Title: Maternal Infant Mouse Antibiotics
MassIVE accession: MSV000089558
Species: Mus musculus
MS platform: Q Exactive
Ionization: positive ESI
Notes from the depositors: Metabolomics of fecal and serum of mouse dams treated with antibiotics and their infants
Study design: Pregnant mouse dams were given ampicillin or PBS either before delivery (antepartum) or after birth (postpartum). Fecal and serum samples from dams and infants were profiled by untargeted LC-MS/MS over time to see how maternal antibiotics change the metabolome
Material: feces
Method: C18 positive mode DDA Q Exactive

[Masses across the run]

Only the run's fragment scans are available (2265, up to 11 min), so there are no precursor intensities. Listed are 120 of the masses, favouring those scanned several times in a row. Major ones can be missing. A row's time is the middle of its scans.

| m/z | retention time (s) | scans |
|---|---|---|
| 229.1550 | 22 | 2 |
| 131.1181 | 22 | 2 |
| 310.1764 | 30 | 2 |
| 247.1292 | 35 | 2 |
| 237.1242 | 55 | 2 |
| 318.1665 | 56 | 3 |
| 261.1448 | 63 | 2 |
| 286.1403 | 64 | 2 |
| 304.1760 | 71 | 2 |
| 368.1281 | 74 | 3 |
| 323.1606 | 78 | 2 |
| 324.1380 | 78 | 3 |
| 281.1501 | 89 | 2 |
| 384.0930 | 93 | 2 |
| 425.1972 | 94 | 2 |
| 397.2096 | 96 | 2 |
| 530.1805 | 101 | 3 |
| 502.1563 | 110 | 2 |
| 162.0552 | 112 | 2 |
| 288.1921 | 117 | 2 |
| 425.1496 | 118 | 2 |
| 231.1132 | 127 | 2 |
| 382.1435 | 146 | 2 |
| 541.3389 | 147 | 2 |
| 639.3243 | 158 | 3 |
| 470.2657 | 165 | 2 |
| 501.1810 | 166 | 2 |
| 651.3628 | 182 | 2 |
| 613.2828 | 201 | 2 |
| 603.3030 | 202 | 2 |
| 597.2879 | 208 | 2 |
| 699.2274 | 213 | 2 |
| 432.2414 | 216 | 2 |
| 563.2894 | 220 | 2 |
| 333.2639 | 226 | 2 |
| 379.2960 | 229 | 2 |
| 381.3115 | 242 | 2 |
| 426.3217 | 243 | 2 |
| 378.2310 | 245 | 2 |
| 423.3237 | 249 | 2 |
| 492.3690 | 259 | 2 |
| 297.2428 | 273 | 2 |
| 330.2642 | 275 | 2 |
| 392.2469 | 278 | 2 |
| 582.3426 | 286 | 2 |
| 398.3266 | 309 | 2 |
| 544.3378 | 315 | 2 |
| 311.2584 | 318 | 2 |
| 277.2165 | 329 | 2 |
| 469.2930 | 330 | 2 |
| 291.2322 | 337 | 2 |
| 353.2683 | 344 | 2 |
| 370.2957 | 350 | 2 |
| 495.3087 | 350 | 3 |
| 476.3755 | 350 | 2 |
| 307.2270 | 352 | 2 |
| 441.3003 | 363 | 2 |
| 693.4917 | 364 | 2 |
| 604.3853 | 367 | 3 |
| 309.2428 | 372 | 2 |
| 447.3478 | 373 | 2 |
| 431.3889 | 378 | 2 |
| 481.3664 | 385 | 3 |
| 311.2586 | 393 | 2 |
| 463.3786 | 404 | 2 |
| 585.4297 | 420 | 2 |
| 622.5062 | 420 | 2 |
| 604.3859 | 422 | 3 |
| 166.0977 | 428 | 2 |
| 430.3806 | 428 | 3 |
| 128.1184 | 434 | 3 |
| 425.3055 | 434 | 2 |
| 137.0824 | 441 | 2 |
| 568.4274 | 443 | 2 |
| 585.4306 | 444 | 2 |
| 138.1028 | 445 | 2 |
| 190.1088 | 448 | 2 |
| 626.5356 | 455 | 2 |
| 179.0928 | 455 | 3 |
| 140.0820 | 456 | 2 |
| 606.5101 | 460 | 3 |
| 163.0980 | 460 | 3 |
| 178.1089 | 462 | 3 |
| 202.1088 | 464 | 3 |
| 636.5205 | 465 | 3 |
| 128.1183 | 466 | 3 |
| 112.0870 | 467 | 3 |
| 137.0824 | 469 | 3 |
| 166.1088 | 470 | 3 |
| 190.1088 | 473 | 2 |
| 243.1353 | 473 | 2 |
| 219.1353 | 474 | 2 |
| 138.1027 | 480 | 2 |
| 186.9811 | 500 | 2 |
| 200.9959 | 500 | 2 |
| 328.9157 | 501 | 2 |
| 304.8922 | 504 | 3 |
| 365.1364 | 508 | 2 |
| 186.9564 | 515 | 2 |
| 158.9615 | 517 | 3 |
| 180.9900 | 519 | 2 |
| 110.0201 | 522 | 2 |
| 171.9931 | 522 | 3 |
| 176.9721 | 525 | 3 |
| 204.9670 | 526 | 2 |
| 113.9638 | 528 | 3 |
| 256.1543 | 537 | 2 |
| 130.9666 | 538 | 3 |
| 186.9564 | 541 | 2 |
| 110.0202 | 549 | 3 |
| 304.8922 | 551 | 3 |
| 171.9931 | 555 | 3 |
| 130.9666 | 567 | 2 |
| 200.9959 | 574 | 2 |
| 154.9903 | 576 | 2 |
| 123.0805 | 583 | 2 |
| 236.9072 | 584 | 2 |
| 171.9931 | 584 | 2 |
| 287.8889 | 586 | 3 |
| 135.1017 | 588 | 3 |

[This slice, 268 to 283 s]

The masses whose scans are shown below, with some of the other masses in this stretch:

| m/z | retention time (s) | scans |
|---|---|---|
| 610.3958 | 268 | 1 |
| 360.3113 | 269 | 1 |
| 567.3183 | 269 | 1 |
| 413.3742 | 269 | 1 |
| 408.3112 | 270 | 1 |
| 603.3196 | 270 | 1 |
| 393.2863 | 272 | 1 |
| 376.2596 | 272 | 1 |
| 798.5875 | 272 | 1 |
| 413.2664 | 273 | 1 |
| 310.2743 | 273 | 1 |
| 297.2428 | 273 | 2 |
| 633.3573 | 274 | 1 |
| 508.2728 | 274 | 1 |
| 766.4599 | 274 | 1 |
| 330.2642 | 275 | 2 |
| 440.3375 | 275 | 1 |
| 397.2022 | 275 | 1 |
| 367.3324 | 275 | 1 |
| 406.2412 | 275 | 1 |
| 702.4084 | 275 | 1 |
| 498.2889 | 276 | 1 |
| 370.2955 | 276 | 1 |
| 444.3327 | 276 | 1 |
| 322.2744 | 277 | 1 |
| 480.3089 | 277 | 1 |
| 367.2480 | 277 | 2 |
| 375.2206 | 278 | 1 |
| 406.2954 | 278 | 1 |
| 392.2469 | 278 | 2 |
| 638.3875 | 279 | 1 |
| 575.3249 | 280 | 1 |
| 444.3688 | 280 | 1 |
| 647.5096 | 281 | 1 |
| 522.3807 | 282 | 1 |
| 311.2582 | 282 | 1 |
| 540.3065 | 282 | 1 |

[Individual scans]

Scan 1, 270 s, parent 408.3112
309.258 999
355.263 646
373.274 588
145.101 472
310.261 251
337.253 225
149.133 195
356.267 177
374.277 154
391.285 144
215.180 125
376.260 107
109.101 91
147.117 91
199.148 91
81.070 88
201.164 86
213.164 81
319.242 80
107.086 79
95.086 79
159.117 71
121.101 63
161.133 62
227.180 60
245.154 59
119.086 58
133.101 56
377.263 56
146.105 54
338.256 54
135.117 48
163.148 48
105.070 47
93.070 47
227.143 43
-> [M+NH4]+ of C24H38O4. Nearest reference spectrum 12-Ketolithocholic acid, CC(CCC(=O)O)C1CCC2C3CCC4CC(O)CCC4(C)C3CC(=O)C12C; the fit is partial, so an isomer is as likely. Compound class: Lipids and lipid-like molecules > Steroids and steroid derivatives.
Assigned peaks:
- 391.285: C24H39O4+
- 373.274: C24H37O3+
- 355.263: C24H35O2+
- 337.253: C24H33O+
- 309.258: C23H33+
- 215.180: C16H23+
- 213.164: C16H21+
- 201.164: C15H21+
- 199.148: C15H19+
- 163.148: C12H19+
- 161.133: C12H17+
- 159.117: C12H15+
- 149.133: C11H17+
- 147.117: C11H15+
- 145.101: C11H13+
- 135.117: C10H15+
- 133.101: C10H13+
- 121.101: C9H13+
- 119.086: C9H11+
- 109.101: C8H13+
- 107.086: C8H11+
- 105.070: C8H9+
- 95.086: C7H11+
- 93.070: C7H9+
- 81.070: C6H9+

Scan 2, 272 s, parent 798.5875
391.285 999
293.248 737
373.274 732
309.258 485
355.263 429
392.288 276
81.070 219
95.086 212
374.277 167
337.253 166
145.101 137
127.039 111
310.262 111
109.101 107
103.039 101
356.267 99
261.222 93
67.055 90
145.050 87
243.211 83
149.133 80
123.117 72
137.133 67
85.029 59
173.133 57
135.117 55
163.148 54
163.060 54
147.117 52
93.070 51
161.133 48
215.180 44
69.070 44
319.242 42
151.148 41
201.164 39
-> Elutes with scan 1, and the two masses fit one molecule, C24H38O4, as [M+NH4]+ there and [2M+NH4]+ here. [2M+NH4]+ of C24H38O4; a weak lead is 12-Ketolithocholic acid, CC(CCC(=O)O)C1CCC2C3CCC4CC(O)CCC4(C)C3CC(=O)C12C or something close to it. This ion alone may not settle the call. (p = 0.64).
Assigned peaks:
- 391.285: C24H39O4+
- 373.274: C24H37O3+
- 355.263: C24H35O2+
- 337.253: C24H33O+
- 319.242: C24H31+
- 309.258: C23H33+
- 293.248: C19H33O2+
- 261.222: C18H29O+
- 243.211: C18H27+
- 215.180: C16H23+
- 173.133: C13H17+
- 163.148: C12H19+
- 163.060: C6H11O5+
- 161.133: C12H17+
- 151.148: C11H19+
- 149.133: C11H17+
- 147.117: C11H15+
- 145.101: C11H13+
- 145.050: C6H9O4+
- 137.133: C10H17+
- 135.117: C10H15+
- 127.039: C6H7O3+
- 123.117: C9H15+
- 109.101: C8H13+
- 103.039: C4H7O3+
- 95.086: C7H11+
- 93.070: C7H9+
- 85.029: C4H5O2+
- 81.070: C6H9+
- 69.070: C5H9+
- 67.055: C5H7+

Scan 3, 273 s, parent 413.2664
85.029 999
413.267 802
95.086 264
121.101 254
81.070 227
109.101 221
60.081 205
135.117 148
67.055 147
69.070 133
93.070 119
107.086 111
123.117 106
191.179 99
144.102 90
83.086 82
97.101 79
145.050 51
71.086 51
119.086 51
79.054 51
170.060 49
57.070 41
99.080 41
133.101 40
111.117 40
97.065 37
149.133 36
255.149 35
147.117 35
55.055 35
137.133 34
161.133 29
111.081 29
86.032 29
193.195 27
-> Elutes with scan 1, and together they fit one molecule, C24H38O4, as [M+NH4]+ there and [M+Na]+ here. That would make the ion C24H38NaO4+.
Assigned peaks:
- 413.267: C24H38NaO4+ (precursor)
- 191.179: C14H23+
- 145.050: C6H9O4+
- 135.117: C10H15+
- 133.101: C10H13+
- 123.117: C9H15+
- 121.101: C9H13+
- 119.086: C9H11+
- 111.117: C8H15+
- 109.101: C8H13+
- 107.086: C8H11+
- 99.080: C6H11O+
- 97.101: C7H13+
- 95.086: C7H11+
- 93.070: C7H9+
- 85.029: C4H5O2+
- 83.086: C6H11+
- 81.070: C6H9+
- 79.054: C6H7+
- 71.086: C5H11+
- 69.070: C5H9+
- 67.055: C5H7+
- 57.070: C4H9+
Candidates for C24H38O4 [M+Na]+, with the chance of each:
- 3a,7k-chenodeoxy-cholic-acid, CC(CCC(=O)O)C1CCC2C3C(=O)CC4CC(O)CCC4(C)C3CCC12C, p=0.08
- 12alpha-hydroxy-3-oxo-5beta-cholan-24-oate, CC(CCC(=O)O)C1CCC2C3CCC4CC(=O)CCC4(C)C3CC(O)C12C, p=0.04
- something else, p=0.88

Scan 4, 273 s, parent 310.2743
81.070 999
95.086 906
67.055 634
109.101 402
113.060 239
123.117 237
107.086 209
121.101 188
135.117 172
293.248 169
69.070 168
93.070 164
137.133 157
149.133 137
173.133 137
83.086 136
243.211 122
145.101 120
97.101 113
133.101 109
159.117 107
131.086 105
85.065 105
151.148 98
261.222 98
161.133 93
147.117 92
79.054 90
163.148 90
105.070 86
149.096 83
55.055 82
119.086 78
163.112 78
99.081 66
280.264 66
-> A weak lead: FA 18:3 methyl ester, C19H32O2, [M+NH4]+. (p = 0.56).
Assigned peaks:
- 293.248: C19H33O2+
- 280.264: C18H34NO+
- 261.222: C18H29O+
- 243.211: C18H27+
- 163.148: C12H19+
- 163.112: C11H15O+
- 161.133: C12H17+
- 159.117: C12H15+
- 151.148: C11H19+
- 149.133: C11H17+
- 149.096: C10H13O+
- 147.117: C11H15+
- 145.101: C11H13+
- 137.133: C10H17+
- 135.117: C10H15+
- 133.101: C10H13+
- 131.086: C10H11+
- 123.117: C9H15+
- 121.101: C9H13+
- 119.086: C9H11+
- 113.060: C6H9O2+
- 109.101: C8H13+
- 107.086: C8H11+
- 105.070: C8H9+
- 99.081: C6H11O+
- 97.101: C7H13+
- 95.086: C7H11+
- 93.070: C7H9+
- 85.065: C5H9O+
- 83.086: C6H11+
- 81.070: C6H9+
- 79.054: C6H7+
- 69.070: C5H9+
- 67.055: C5H7+
- 55.055: C4H7+

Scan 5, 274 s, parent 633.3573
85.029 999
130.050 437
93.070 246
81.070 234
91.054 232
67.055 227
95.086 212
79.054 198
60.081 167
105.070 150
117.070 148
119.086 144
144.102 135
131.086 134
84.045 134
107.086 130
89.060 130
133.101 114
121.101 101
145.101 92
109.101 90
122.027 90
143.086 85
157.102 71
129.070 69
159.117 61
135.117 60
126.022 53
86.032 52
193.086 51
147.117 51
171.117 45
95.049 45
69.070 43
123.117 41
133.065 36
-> By mass alone: 159.117 C12H15+, 157.102 C12H13+, 147.117 C11H15+, 145.101 C11H13+, 144.102 C7H14NO2+, 143.086 C11H11+, 135.117 C10H15+, 133.101 C10H13+, 131.086 C10H11+, 130.050 C5H8NO3+, 129.070 C10H9+, 121.101 C9H13+, 119.086 C9H11+, 117.070 C9H9+, 109.101 C8H13+, 107.086 C8H11+, 105.070 C8H9+, 95.086 C7H11+, 93.070 C7H9+, 91.054 C7H7+, 89.060 C4H9O2+, 85.029 C4H5O2+, 84.045 C4H6NO+, 81.070 C6H9+, 79.054 C6H7+, 67.055 C5H7+, 60.081 C3H10N+. Tentative formulas, best first: C34H53N2O7S+, score 0.44.

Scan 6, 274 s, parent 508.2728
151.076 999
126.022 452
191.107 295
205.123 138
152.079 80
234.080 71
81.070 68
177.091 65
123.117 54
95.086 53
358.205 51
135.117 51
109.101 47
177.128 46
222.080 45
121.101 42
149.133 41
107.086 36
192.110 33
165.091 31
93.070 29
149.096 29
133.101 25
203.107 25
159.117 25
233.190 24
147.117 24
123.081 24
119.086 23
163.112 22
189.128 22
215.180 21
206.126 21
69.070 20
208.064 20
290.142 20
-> Likely formula C27H41NO6S ([M+H]+, ion C27H42NO6S+). (p = 0.91). Likely class: Prenol lipids.
Assigned peaks:
- 358.205: C18H32NO4S+
- 234.080: C9H16NO4S+
- 222.080: C8H16NO4S+
- 205.123: C13H17O2+
- 191.107: C12H15O2+
- 177.128: C12H17O+
- 177.091: C11H13O2+
- 151.076: C9H11O2+
- 149.133: C11H17+
- 135.117: C10H15+
- 126.022: C2H8NO3S+
- 123.117: C9H15+
- 121.101: C9H13+
- 109.101: C8H13+
- 95.086: C7H11+
- 81.070: C6H9+
Candidates for C27H41NO6S [M+H]+, with the chance of each:
- CC(=CCCC1(C)CCc2cc(O)c(C)c(C)c2O1)CCC=C(C)CCC(=O)NCCS(=O)(=O)O (in silico), p=0.21
- something else, p=0.79

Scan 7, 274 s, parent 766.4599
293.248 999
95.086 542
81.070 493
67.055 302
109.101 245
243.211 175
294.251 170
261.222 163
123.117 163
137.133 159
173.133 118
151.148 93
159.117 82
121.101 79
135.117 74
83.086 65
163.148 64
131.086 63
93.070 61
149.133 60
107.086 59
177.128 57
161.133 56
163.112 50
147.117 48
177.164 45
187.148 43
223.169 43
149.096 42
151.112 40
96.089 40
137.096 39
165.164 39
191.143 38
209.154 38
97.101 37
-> By mass alone: 173.133 C13H17+, 163.148 C12H19+, 163.112 C11H15O+, 161.133 C12H17+, 159.117 C12H15+, 151.148 C11H19+, 149.133 C11H17+, 137.133 C10H17+, 135.117 C10H15+, 131.086 C10H11+, 123.117 C9H15+, 121.101 C9H13+, 109.101 C8H13+, 107.086 C8H11+, 95.086 C7H11+, 93.070 C7H9+, 83.086 C6H11+, 81.070 C6H9+, 67.055 C5H7+.

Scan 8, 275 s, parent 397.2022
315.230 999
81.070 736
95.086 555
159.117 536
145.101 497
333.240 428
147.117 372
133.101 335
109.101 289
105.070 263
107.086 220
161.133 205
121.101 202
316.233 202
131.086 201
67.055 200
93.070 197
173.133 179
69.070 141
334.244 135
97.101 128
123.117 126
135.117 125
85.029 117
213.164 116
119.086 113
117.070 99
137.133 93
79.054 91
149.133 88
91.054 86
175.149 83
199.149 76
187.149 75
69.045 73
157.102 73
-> Best ion formula, uncertain: C19H34NaO5S+. (p = 0.59).
Assigned peaks:
- 333.240: C19H34NaO3+
- 315.230: C19H32NaO2+
- 213.164: C16H21+
- 199.149: C15H19+
- 187.149: C14H19+
- 175.149: C13H19+
- 173.133: C13H17+
- 161.133: C12H17+
- 159.117: C12H15+
- 157.102: C12H13+
- 149.133: C11H17+
- 147.117: C11H15+
- 145.101: C11H13+
- 137.133: C10H17+
- 135.117: C10H15+
- 133.101: C10H13+
- 131.086: C10H11+
- 123.117: C9H15+
- 121.101: C9H13+
- 119.086: C9H11+
- 117.070: C9H9+
- 109.101: C8H13+
- 107.086: C8H11+
- 105.070: C8H9+
- 97.101: C7H13+
- 95.086: C7H11+
- 93.070: C7H9+
- 91.054: C7H7+
- 85.029: C4H5O2+
- 81.070: C6H9+
- 79.054: C6H7+
- 69.070: C5H9+
- 67.055: C5H7+

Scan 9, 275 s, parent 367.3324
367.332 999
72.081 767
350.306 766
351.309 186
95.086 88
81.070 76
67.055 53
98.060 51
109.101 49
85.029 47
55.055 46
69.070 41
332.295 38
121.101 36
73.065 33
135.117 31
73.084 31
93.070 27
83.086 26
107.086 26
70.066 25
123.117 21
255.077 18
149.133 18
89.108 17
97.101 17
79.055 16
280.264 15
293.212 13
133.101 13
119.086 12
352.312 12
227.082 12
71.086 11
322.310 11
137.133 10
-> A weak lead: FA 18:2;O amide of putrescine, C22H42N2O2, [M+H]+. (p = 0.70).
Assigned peaks:
- 367.332: C22H43N2O2+ (precursor)
- 350.306: C22H40NO2+
- 332.295: C22H38NO+
- 135.117: C10H15+
- 121.101: C9H13+
- 109.101: C8H13+
- 98.060: C5H8NO+
- 95.086: C7H11+
- 85.029: C4H5O2+
- 81.070: C6H9+
- 73.065: C4H9O+
- 72.081: C4H10N+
- 69.070: C5H9+
- 67.055: C5H7+
- 55.055: C4H7+

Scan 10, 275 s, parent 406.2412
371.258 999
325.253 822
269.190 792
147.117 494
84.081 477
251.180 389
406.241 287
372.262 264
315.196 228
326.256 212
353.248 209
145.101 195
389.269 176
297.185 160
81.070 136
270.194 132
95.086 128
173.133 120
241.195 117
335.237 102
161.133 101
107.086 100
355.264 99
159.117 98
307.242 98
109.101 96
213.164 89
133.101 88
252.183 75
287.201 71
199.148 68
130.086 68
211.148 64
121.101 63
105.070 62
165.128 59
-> By mass alone: 173.133 C13H17+, 165.128 C11H17O+, 161.133 C12H17+, 159.117 C12H15+, 147.117 C11H15+, 145.101 C11H13+, 133.101 C10H13+, 130.086 C6H12NO2+, 121.101 C9H13+, 109.101 C8H13+, 107.086 C8H11+, 105.070 C8H9+, 95.086 C7H11+, 84.081 C5H10N+, 81.070 C6H9+.

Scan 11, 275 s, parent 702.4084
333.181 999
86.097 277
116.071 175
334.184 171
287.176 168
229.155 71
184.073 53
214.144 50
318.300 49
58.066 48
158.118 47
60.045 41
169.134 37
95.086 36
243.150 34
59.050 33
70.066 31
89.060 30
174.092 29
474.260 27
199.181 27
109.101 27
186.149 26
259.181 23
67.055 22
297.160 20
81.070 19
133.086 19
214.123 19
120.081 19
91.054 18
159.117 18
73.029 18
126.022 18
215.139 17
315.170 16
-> Best ion formula, uncertain: C36H56N5O9+. (p = 0.76). Likely class: Carboxylic acids and derivatives.
Assigned peaks:
- 333.181: C18H25N2O4+
- 318.300: C18H40NO3+
- 287.176: C17H23N2O2+
- 229.155: C11H21N2O3+
- 214.144: C11H20NO3+
- 158.118: C8H16NO2+
- 116.071: C5H10NO2+
- 86.097: C5H12N+
- 60.045: C2H6NO+
- 58.066: C3H8N+

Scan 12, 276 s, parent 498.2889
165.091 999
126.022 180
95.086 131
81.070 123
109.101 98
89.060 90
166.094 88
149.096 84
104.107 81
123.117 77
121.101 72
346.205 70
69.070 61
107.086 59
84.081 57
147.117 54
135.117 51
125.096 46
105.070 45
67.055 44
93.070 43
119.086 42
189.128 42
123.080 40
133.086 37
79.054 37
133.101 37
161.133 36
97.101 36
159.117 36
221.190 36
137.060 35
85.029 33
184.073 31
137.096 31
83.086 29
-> Likely formula C26H43NO6S ([M+H]+, ion C26H44NO6S+). (p = 0.81). Likely class: Prenol lipids.
Assigned peaks:
- 346.205: C17H32NO4S+
- 189.128: C13H17O+
- 165.091: C10H13O2+
- 149.096: C10H13O+
- 147.117: C11H15+
- 135.117: C10H15+
- 126.022: C2H8NO3S+
- 125.096: C8H13O+
- 123.117: C9H15+
- 123.080: C8H11O+
- 121.101: C9H13+
- 119.086: C9H11+
- 109.101: C8H13+
- 107.086: C8H11+
- 105.070: C8H9+
- 104.107: C5H14NO+
- 95.086: C7H11+
- 93.070: C7H9+
- 84.081: C5H10N+
- 81.070: C6H9+
- 69.070: C5H9+
- 67.055: C5H7+
Candidates for C26H43NO6S [M+H]+, with the chance of each:
- Cc1c(C)c2c(c(C)c1O)CCC(C)(CCCC(C)CCCC(C)C(=O)NCCS(=O)(=O)O)O2 (in silico), p=0.15
- something else, p=0.85

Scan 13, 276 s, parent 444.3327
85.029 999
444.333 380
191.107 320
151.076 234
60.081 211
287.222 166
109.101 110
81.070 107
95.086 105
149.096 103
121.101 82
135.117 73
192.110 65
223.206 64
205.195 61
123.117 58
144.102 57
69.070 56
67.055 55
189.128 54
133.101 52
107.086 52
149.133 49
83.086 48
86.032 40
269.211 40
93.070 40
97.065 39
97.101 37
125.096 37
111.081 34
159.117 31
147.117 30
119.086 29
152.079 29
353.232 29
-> [M+H]+ of CAR 17:1;O2, C24H45NO6 (rule-based lipid annotation). Only the carbons, unsaturation and extra oxygens of the chain are known.
Assigned peaks:
- 444.333: C24H46NO6+ (precursor)
- 287.222: C16H31O4+
- 269.211: C16H29O3+
- 223.206: C15H27O+
- 205.195: C15H25+
- 191.107: C12H15O2+
- 189.128: C13H17O+
- 151.076: C9H11O2+
- 149.133: C11H17+
- 149.096: C10H13O+
- 144.102: C7H14NO2+
- 135.117: C10H15+
- 133.101: C10H13+
- 123.117: C9H15+
- 121.101: C9H13+
- 109.101: C8H13+
- 107.086: C8H11+
- 95.086: C7H11+
- 85.029: C4H5O2+
- 83.086: C6H11+
- 81.070: C6H9+
- 69.070: C5H9+
- 67.055: C5H7+
- 60.081: C3H10N+

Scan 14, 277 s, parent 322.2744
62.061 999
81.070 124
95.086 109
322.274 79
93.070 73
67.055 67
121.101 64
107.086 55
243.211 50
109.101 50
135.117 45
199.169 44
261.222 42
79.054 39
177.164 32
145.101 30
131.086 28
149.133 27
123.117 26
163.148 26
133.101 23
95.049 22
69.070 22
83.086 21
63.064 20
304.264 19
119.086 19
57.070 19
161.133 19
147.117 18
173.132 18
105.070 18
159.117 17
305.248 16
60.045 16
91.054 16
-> A weak lead: NAE 18:3, C20H35NO2, [M+H]+. (p = 0.98).
Assigned peaks:
- 322.274: C20H36NO2+ (precursor)
- 261.222: C18H29O+
- 243.211: C18H27+
- 199.169: C12H23O2+
- 135.117: C10H15+
- 121.101: C9H13+
- 109.101: C8H13+
- 107.086: C8H11+
- 95.086: C7H11+
- 93.070: C7H9+
- 81.070: C6H9+
- 67.055: C5H7+
- 62.061: C2H8NO+

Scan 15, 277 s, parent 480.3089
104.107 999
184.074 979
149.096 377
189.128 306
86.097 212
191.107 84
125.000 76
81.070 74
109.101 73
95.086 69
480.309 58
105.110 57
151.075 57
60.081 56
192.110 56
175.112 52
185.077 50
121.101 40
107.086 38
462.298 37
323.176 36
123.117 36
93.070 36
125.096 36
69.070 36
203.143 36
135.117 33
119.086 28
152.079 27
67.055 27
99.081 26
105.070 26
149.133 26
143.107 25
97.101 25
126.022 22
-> LPC 15:1, C23H46NO7P, [M+H]+; lysophosphatidylcholine by its class-specific fragments.
Assigned peaks:
- 480.309: C23H47NO7P+ (precursor)
- 191.107: C12H15O2+
- 189.128: C13H17O+
- 184.074: C5H15NO4P+
- 175.112: C12H15O+
- 151.075: C9H11O2+
- 149.096: C10H13O+
- 125.000: C2H6O4P+
- 109.101: C8H13+
- 104.107: C5H14NO+
- 95.086: C7H11+
- 86.097: C5H12N+
- 81.070: C6H9+
- 60.081: C3H10N+

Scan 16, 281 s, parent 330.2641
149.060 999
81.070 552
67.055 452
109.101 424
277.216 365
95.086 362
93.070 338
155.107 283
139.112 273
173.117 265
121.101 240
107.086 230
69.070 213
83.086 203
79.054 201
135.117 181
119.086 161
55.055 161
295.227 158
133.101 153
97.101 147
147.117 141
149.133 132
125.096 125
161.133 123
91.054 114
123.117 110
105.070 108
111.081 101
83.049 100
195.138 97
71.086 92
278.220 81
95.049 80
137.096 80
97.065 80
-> Ion formula C18H36NO4+; adduct and structure open. (p = 1.00).
Assigned peaks:
- 295.227: C18H31O3+
- 277.216: C18H29O2+
- 173.117: C9H17O3+
- 161.133: C12H17+
- 155.107: C9H15O2+
- 149.133: C11H17+
- 149.060: C9H9O2+
- 147.117: C11H15+
- 139.112: C9H15O+
- 137.096: C9H13O+
- 135.117: C10H15+
- 133.101: C10H13+
- 125.096: C8H13O+
- 123.117: C9H15+
- 121.101: C9H13+
- 119.086: C9H11+
- 111.081: C7H11O+
- 109.101: C8H13+
- 107.086: C8H11+
- 105.070: C8H9+
- 97.101: C7H13+
- 97.065: C6H9O+
- 95.086: C7H11+
- 95.049: C6H7O+
- 93.070: C7H9+
- 91.054: C7H7+
- 83.086: C6H11+
- 83.049: C5H7O+
- 81.070: C6H9+
- 79.054: C6H7+
- 71.086: C5H11+
- 69.070: C5H9+
- 67.055: C5H7+
- 55.055: C4H7+

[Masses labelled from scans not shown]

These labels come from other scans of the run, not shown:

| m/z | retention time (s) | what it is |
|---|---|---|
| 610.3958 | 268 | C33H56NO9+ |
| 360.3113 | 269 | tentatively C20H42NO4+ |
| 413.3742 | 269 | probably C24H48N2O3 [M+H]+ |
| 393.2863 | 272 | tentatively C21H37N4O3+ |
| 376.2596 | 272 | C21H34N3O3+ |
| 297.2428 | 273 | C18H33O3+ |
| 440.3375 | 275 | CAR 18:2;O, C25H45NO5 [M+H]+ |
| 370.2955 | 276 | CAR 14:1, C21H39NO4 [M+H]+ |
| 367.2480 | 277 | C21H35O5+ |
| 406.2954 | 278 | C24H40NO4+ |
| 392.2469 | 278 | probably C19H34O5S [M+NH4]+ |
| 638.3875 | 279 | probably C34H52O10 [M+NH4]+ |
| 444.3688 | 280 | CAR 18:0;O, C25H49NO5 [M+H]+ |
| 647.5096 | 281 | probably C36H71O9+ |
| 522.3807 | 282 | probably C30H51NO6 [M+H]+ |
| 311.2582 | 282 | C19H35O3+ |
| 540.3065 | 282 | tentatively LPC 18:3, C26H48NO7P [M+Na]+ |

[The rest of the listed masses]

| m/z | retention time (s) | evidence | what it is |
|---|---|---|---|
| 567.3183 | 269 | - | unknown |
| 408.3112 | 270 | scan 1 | tentatively 12-Ketolithocholic acid or an isomer, C24H38O4 [M+NH4]+ |
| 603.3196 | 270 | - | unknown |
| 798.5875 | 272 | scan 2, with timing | probably [2M+NH4]+ of the molecule that gives 408.3112 (tentatively 12-Ketolithocholic acid or an isomer) |
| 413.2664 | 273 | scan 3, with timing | probably [M+Na]+ of the molecule that gives 408.3112 (tentatively 12-Ketolithocholic acid or an isomer) |
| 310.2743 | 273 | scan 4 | tentatively FA 18:3 methyl ester, C19H32O2 [M+NH4]+ |
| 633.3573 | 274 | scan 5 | unknown |
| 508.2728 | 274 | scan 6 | probably C27H41NO6S [M+H]+ |
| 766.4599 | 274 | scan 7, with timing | probably [2M+NH4]+ of the molecule that gives 392.2469 (C19H34O5S) |
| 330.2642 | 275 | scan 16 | C18H36NO4+ |
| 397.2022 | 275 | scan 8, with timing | probably [M+Na]+ of the molecule that gives 392.2469 (C19H34O5S) |
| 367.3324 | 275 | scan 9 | tentatively FA 18:2;O amide of putrescine, C22H42N2O2 [M+H]+ |
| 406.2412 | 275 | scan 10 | unknown |
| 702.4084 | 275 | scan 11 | tentatively C36H56N5O9+ |
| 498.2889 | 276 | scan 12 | probably C26H43NO6S [M+H]+ |
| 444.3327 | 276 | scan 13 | CAR 17:1;O2, C24H45NO6 [M+H]+ |
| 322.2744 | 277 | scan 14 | tentatively NAE 18:3, C20H35NO2 [M+H]+ |
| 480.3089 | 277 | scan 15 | LPC 15:1, C23H46NO7P [M+H]+ |
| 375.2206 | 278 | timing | probably [M+H]+ of the molecule that gives 392.2469 (C19H34O5S) |
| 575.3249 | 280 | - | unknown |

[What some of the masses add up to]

- At 270 s, 3 masses probably come from one molecule, tentatively 12-Ketolithocholic acid or an isomer (C24H38O4): 408.3112 [M+NH4]+, 413.2664 [M+Na]+ and 798.5875 [2M+NH4]+.
- At 278 s, 4 masses probably come from one molecule, C19H34O5S: 392.2469 [M+NH4]+, 375.2206 [M+H]+, 397.2022 [M+Na]+ and 766.4599 [2M+NH4]+.